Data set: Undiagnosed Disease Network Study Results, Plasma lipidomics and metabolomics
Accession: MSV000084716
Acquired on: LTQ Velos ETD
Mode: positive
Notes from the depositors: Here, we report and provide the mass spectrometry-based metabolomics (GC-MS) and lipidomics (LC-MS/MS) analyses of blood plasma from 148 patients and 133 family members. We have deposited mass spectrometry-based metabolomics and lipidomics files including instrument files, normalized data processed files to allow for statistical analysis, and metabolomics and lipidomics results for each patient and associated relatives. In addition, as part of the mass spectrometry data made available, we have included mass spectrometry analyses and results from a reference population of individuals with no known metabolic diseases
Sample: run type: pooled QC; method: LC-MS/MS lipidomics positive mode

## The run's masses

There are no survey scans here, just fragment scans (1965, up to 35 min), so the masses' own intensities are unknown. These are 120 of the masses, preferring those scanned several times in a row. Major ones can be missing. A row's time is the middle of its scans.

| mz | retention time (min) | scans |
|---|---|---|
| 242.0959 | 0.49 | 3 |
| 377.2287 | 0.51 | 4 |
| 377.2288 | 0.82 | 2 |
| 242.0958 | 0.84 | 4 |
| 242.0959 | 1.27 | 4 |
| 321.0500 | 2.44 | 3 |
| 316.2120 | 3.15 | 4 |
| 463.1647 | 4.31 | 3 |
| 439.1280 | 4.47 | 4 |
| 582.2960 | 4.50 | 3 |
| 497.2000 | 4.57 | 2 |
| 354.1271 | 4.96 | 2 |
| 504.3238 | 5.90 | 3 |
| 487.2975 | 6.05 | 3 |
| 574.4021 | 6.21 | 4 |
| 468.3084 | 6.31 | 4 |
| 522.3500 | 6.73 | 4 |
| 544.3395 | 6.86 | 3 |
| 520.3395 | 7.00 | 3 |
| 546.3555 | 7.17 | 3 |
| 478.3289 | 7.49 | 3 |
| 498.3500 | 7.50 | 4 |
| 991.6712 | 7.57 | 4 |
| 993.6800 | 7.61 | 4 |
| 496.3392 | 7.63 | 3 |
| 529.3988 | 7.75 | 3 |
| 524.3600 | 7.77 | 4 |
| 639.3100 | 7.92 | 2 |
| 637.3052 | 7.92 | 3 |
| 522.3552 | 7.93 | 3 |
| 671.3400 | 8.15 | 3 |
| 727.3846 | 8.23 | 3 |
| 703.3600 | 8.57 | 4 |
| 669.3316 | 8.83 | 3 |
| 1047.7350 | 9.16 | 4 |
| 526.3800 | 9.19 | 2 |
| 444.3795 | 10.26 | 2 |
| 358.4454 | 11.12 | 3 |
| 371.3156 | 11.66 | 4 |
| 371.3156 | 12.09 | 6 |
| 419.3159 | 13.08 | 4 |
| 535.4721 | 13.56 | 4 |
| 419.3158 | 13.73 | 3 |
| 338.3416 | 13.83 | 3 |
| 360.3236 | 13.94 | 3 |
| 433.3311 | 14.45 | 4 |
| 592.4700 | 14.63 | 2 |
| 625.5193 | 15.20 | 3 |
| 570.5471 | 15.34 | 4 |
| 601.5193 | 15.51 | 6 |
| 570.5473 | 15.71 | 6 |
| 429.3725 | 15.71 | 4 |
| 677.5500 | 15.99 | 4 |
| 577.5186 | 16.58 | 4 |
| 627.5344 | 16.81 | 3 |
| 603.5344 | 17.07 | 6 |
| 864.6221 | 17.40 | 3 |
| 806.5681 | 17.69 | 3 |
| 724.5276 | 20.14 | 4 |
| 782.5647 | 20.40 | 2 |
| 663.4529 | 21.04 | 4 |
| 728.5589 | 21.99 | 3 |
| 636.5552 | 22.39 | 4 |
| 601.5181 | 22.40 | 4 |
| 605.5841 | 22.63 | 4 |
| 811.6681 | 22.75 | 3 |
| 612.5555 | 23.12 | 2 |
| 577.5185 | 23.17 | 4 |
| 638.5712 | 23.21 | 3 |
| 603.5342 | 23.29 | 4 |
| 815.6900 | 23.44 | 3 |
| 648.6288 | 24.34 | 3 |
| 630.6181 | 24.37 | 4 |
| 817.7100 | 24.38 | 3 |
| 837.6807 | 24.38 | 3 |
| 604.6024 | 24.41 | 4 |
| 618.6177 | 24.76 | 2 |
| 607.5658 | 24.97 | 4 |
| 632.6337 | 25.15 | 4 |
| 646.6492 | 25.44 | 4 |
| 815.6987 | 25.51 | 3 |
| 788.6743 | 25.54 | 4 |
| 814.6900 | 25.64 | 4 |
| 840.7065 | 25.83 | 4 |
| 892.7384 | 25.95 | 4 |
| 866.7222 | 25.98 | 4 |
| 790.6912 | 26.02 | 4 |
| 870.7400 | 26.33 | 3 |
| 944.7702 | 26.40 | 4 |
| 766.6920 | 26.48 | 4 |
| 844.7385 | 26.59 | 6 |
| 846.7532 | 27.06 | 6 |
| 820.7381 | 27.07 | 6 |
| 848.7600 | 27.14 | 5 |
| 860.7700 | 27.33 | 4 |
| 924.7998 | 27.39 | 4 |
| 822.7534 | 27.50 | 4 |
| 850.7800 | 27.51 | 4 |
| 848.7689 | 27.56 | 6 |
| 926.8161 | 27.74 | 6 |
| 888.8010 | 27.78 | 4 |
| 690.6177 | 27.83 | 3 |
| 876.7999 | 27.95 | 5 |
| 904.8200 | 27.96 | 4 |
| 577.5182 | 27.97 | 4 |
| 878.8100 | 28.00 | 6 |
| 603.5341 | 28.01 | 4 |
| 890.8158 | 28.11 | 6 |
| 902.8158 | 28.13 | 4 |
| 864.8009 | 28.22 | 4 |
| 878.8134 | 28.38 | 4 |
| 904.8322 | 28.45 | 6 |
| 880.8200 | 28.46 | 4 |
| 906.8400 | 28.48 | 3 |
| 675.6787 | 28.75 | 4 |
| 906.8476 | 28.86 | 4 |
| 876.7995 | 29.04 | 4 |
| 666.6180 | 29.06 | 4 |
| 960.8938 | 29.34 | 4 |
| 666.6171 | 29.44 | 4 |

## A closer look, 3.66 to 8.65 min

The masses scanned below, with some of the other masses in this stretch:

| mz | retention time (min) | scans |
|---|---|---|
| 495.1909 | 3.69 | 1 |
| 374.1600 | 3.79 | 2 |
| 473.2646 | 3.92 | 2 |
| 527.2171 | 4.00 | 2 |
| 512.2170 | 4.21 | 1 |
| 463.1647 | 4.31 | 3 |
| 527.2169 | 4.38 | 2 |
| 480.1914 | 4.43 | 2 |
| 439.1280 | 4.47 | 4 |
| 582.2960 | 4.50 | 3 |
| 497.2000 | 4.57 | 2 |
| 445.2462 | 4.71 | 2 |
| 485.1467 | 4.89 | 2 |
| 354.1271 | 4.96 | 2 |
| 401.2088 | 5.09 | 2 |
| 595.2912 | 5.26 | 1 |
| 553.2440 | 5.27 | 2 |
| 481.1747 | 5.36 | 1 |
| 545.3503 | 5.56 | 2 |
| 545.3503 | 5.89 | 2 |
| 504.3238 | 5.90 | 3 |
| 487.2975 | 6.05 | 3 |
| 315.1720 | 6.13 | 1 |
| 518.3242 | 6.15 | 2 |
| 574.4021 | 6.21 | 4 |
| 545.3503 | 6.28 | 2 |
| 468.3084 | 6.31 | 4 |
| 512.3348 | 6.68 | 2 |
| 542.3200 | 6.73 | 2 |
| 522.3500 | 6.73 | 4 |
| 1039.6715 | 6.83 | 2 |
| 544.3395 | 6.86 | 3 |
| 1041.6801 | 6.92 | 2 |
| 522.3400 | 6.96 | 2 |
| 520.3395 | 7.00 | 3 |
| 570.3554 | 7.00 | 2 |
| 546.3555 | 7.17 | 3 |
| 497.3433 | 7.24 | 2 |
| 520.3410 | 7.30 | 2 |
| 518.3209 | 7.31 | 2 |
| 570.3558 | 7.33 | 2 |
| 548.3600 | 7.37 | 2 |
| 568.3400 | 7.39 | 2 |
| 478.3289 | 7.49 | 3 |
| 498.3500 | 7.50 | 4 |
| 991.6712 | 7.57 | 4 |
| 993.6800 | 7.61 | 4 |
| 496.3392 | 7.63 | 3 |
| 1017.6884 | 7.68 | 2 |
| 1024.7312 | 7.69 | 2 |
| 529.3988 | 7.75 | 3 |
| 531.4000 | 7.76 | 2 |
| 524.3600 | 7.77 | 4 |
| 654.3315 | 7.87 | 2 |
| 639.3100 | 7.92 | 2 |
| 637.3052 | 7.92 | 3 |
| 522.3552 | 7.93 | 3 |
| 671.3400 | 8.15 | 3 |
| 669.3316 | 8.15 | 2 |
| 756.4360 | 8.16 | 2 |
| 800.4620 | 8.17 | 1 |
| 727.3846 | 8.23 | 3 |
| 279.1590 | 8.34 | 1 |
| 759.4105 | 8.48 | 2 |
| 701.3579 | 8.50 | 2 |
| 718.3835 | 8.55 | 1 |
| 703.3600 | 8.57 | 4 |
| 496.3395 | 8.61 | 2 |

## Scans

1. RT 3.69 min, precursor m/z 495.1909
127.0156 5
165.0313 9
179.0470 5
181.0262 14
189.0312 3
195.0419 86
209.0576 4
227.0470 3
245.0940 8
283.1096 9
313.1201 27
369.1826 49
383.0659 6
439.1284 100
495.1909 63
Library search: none. Candidate ion formulas, none certain: C21H37O9P2+, score 0.82. Top candidate: [M+H]+ of C21H36O9P2. Assuming C21H37O9P2+: assigned product ions: 439.1284 C17H29O9P2+, 383.0659 C13H21O9P2+, 369.1826 C19H30O5P+, 313.1201 C15H22O5P+, 283.1096 C14H20O4P+, 245.0940 C11H18O4P+, 195.0419 C6H12O5P+, 181.0262 C5H10O5P+, 179.0470 C6H12O4P+, 165.0313 C5H10O4P+, 127.0156 C2H8O4P+. Losses from the precursor: C4H8 to 439.1284.

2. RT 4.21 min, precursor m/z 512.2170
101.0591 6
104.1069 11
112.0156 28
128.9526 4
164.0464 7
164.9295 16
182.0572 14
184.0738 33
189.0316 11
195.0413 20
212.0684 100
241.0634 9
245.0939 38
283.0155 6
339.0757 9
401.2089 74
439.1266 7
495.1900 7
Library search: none. Candidate ion formulas, none certain: C21H40NO9P2+, score 0.83. Assuming C21H40NO9P2+: assigned product ions: 495.1900 C21H37O9P2+, 439.1266 C17H29O9P2+, 401.2089 C20H34O6P+, 339.0757 C12H21O7P2+, 245.0939 C11H18O4P+, 241.0634 C11H14O4P+, 212.0684 C6H15NO5P+, 195.0413 C6H12O5P+, 189.0316 C7H10O4P+, 184.0738 C5H15NO4P+, 182.0572 C5H13NO4P+, 164.0464 C5H11NO3P+, 112.0156 CH7NO3P+, 104.1069 C5H14NO+, 101.0591 C5H9O2+.

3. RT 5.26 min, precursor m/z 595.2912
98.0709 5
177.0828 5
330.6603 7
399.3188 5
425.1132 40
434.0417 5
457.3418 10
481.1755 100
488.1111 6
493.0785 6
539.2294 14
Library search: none. No confident formula. Losses from the precursor: C4H8 to 539.2294. By mass alone: 98.0709 C4H8N3+.

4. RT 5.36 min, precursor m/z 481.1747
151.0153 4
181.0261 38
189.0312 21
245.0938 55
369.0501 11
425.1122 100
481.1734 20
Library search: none. Candidate ion formulas, none certain: C25H31NaO6P+, score 0.19. Losses from the precursor: C4H8 to 425.1122.

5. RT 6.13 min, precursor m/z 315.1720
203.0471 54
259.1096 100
Ion C16H28O4P+, likely [M+H]+ of C16H27O4P; structure open. (p = 0.83).
Peaks:
203.0471 C8H12O4P+
259.1096 C12H20O4P+ (C4H8 lost)

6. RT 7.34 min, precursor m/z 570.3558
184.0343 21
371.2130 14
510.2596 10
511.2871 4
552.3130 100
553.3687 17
Ion formula C30H53NO7P+; adduct and structure open. A better scan would help confirm this. Some main peaks are unassigned, so the spectrum may be mixed.

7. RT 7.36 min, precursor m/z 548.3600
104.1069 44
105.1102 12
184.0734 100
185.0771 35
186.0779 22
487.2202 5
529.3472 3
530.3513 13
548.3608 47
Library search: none. No confident formula. Losses from the precursor: H2O to 530.3513. By mass alone: 104.1069 C5H14NO+.

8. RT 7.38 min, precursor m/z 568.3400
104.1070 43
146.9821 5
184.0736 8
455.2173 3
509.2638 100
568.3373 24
Ion C28H52NNaO7P+, likely [M+Na]+ of C28H52NO7P; structure open. (p = 0.76).
Peaks:
104.1070 C5H14NO+
146.9821 C2H5NaO4P+
509.2638 C25H43NaO7P+ (C3H9N lost)
568.3373 precursor

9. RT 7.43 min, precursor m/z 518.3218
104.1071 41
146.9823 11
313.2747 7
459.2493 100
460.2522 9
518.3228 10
Likely the lipid LPC 16:0 (C24H50NO7P, [M+Na]+). (p = 0.72).
Peaks:
104.1071 C5H14NO+
146.9823 C2H5NaO4P+
313.2747 C19H37O3+
459.2493 C21H41NaO7P+ (C3H9N lost)
518.3228 precursor

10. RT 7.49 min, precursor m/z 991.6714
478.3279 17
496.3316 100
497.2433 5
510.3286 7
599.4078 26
Ion formula C48H101N2O14P2+; adduct and structure open. A better scan would help confirm this. (p = 0.96).
Peaks:
478.3279 C24H49NO6P+
496.3316 C24H52NO5P2+

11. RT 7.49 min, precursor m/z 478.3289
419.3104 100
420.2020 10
Ion formula C24H49NO6P+; adduct and structure open. A better scan would help confirm this. Some main peaks are unassigned, so the spectrum may be mixed.

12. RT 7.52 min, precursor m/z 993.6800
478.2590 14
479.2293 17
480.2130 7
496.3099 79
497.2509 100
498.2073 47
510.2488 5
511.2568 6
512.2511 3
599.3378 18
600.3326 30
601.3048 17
Tentative composition C48H101N2O14P2+. What was isolated is the M+2 isotope of that ion. (p = 0.65)

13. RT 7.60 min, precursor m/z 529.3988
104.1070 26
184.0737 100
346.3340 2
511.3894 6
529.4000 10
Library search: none. Candidate ion formulas, none certain: C32H53N2O4+, score 0.82. Assuming C32H53N2O4+: assigned ions: 511.3894 C32H51N2O3+, 104.1070 C5H14NO+.

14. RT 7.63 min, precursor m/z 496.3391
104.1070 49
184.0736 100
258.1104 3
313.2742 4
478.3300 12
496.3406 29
lysophosphatidylcholine; LPC 16:0; C24H50NO7P; [M+H]+.
Peaks:
104.1070 C5H14NO+
184.0736 C5H15NO4P+
478.3300 C24H49NO6P+ (H2O lost)
496.3406 precursor

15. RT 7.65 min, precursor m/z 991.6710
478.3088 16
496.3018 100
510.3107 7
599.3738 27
Elutes with scan 14, and together they fit one molecule, C24H50NO7P, as [M+H]+ there and [2M+H]+ here. So this ion is probably C48H101N2O14P2+.
Peaks:
510.3107 C24H50NO6P2+

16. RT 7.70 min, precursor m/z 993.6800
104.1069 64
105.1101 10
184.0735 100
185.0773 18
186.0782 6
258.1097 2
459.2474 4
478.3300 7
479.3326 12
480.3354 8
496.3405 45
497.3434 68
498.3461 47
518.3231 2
Tentative composition C48H101N2O14P2+. What was isolated is the M+2 isotope of that ion. (p = 0.58)

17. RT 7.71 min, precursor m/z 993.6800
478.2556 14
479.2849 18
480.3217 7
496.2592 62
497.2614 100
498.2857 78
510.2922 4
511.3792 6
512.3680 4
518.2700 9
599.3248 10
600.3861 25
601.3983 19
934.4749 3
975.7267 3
Tentative composition C48H101N2O14P2+. What was isolated is the M+2 isotope of that ion. (p = 0.67)

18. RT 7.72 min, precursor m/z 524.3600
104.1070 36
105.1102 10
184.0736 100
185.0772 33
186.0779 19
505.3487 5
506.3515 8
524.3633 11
Tentative composition C26H53NO7P+. What was isolated is the M+2 isotope of that ion. (p = 0.82)

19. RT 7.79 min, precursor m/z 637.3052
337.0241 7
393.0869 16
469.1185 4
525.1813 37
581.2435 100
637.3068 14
Tentative composition C33H51O8P2+. This ion alone may not settle the call. (p = 0.68).
Peaks:
337.0241 C11H15O8P2+
393.0869 C15H23O8P2+
469.1185 C21H27O8P2+
525.1813 C25H35O8P2+
581.2435 C29H43O8P2+ (C4H8 lost)
637.3068 precursor

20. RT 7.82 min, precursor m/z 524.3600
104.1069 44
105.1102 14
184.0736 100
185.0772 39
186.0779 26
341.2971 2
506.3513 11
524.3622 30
Tentative composition C26H53NO7P+. What was isolated is the M+2 isotope of that ion. (p = 0.83)

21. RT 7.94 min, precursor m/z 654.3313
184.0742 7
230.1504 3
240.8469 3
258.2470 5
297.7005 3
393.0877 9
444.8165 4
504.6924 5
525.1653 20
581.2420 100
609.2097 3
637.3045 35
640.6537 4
Tentative composition C33H54NO8P2+. (p = 0.58).
Peaks:
184.0742 C5H15NO4P+
393.0877 C15H23O8P2+
581.2420 C29H43O8P2+ (C4H11N lost)
637.3045 C33H51O8P2+ (NH3 lost)
Chance of each structure for C33H50O8P2 [M+NH4]+:
CC(C)(C)c1ccc(OP2(=O)OCC3(CO2)COP(=O)(Oc2ccc(C(C)(C)C)cc2C(C)(C)C)OC3)c(C(C)(C)C)c1, p=0.33
something else, p=0.67

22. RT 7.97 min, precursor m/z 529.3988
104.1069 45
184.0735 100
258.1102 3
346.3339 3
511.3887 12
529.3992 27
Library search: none. Candidate ion formulas, none certain: C32H53N2O4+, score 0.74; C25H58N2O7P+, score 0.23. Top candidate: [M+H]+ of C32H52N2O4. Assuming C32H53N2O4+: peaks explained: 511.3887 C32H51N2O3+, 104.1069 C5H14NO+. Losses from the precursor: H2O to 511.3887.

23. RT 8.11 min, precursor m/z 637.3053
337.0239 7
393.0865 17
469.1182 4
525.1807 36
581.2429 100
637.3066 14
Tentative composition C33H51O8P2+. This ion alone may not settle the call. (p = 0.70).
Peaks:
337.0239 C11H15O8P2+
393.0865 C15H23O8P2+
525.1807 C25H35O8P2+
581.2429 C29H43O8P2+ (C4H8 lost)
637.3066 precursor

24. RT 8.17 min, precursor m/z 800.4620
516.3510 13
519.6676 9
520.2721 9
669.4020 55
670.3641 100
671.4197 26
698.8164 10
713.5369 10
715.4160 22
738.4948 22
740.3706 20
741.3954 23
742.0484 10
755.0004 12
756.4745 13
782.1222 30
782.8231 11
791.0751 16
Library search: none. No confident formula. Losses from the precursor: CO2 to 756.4745, C5H7NO3 to 671.4197.

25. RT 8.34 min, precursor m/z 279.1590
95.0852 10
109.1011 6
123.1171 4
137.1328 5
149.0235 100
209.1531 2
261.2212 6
Tentatively Dibutyl phthalate, CCCCOC(=O)c1ccccc1C(=O)OCCCC or a related isomer (C16H22O4, [M+H]+). (p = 0.51). Class: Benzene and substituted derivatives.
Peaks:
95.0852 C7H11+
109.1011 C8H13+
123.1171 C9H15+
137.1328 C10H17+
149.0235 C8H5O3+

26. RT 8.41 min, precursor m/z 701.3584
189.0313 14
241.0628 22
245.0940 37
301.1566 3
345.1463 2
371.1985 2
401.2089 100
Tentative composition C35H59O10P2+. (p = 0.75).
Peaks:
189.0313 C7H10O4P+
241.0628 C11H14O4P+
245.0940 C11H18O4P+
401.2089 C20H34O6P+

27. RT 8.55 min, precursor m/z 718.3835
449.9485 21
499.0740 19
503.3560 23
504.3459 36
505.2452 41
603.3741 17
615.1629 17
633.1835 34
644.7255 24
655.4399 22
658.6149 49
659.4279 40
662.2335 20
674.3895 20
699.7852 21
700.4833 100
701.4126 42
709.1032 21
Tentative composition C35H62NO10P2+. This ion alone may not settle the call. Some main peaks are unassigned, so the spectrum may be mixed.

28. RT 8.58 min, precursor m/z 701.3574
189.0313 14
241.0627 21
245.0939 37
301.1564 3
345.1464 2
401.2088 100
Tentative composition C35H59O10P2+. (p = 0.75).
Peaks:
189.0313 C7H10O4P+
241.0627 C11H14O4P+
245.0939 C11H18O4P+
401.2088 C20H34O6P+

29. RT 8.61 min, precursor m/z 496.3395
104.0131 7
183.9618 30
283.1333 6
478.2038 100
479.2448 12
Tentative composition C24H51NO7P+. Some main peaks are unassigned, so the spectrum may be mixed.

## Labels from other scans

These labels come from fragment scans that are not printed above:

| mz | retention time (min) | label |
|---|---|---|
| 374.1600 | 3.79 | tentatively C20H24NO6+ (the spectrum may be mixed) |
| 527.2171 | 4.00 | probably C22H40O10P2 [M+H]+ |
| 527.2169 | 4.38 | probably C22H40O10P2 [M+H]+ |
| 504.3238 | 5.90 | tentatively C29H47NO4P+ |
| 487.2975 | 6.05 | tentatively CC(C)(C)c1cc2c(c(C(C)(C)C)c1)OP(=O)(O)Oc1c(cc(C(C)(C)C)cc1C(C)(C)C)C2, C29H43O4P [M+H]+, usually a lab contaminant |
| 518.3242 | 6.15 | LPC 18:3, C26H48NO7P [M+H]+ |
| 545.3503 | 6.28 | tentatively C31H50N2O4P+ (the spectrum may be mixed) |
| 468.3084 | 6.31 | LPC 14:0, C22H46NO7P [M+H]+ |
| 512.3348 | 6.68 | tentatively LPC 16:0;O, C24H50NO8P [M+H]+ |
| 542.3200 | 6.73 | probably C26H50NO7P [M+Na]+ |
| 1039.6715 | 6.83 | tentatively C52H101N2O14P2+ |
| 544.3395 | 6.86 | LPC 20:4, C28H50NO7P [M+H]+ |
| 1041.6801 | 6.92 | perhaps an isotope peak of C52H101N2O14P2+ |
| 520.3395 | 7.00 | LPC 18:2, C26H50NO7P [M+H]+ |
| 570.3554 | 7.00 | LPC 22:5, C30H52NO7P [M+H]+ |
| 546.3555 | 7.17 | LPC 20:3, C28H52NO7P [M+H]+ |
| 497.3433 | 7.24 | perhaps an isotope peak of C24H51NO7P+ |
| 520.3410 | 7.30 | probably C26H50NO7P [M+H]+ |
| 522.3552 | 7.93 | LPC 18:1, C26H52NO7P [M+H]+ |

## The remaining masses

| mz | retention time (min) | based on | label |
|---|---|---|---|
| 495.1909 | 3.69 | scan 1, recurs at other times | unknown (perhaps background, or a peak's tail) |
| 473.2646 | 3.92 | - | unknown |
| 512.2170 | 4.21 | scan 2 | unknown |
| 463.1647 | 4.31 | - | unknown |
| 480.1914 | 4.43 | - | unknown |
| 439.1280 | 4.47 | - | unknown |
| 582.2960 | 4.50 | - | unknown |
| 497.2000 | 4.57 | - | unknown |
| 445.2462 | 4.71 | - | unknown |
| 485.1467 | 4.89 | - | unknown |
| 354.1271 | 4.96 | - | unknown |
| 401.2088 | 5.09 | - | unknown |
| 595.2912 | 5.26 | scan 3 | unknown |
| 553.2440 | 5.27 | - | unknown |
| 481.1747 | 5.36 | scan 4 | unknown |
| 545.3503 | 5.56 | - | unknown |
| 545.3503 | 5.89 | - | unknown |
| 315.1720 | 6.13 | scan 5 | probably C16H27O4P [M+H]+ |
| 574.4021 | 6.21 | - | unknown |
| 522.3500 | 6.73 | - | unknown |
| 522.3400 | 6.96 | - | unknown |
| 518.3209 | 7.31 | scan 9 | likely LPC 16:0, C24H50NO7P [M+Na]+ |
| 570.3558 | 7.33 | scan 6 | probably C30H53NO7P+ (the spectrum may be mixed) |
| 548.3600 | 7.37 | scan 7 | unknown |
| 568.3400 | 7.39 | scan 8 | probably C28H52NO7P [M+Na]+ |
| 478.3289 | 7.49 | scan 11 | probably C24H49NO6P+ (the spectrum may be mixed) |
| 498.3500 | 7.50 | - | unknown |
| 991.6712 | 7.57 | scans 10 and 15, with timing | probably [2M+H]+ of the molecule that gives 496.3392 (LPC 16:0) |
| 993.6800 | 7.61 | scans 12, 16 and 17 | perhaps an isotope peak of C48H101N2O14P2+ |
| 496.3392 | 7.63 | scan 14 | LPC 16:0, C24H50NO7P [M+H]+ |
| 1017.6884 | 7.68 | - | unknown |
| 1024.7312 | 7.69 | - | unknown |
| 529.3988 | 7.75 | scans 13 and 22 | unknown |
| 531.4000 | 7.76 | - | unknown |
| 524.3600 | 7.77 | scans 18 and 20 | perhaps an isotope peak of C26H53NO7P+ |
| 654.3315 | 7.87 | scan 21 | tentatively C33H54NO8P2+ |
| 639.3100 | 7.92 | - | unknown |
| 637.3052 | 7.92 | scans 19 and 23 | tentatively C33H51O8P2+ |
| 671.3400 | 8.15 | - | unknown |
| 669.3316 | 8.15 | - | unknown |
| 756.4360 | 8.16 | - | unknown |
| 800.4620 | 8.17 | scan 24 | unknown |
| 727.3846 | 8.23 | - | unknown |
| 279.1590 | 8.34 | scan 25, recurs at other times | tentatively Dibutyl phthalate or an isomer, C16H22O4 [M+H]+, usually a lab contaminant (perhaps background, or a peak's tail) |
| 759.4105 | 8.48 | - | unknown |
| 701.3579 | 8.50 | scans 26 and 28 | tentatively C35H59O10P2+ |
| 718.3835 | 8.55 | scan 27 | tentatively C35H62NO10P2+ (the spectrum may be mixed) |
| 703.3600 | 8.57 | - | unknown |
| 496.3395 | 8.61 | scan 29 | tentatively C24H51NO7P+ (the spectrum may be mixed) |

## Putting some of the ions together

- At 7.63 min, 2 masses probably come from one molecule, LPC 16:0 (C24H50NO7P): 496.3392 [M+H]+ and 991.6712 [2M+H]+.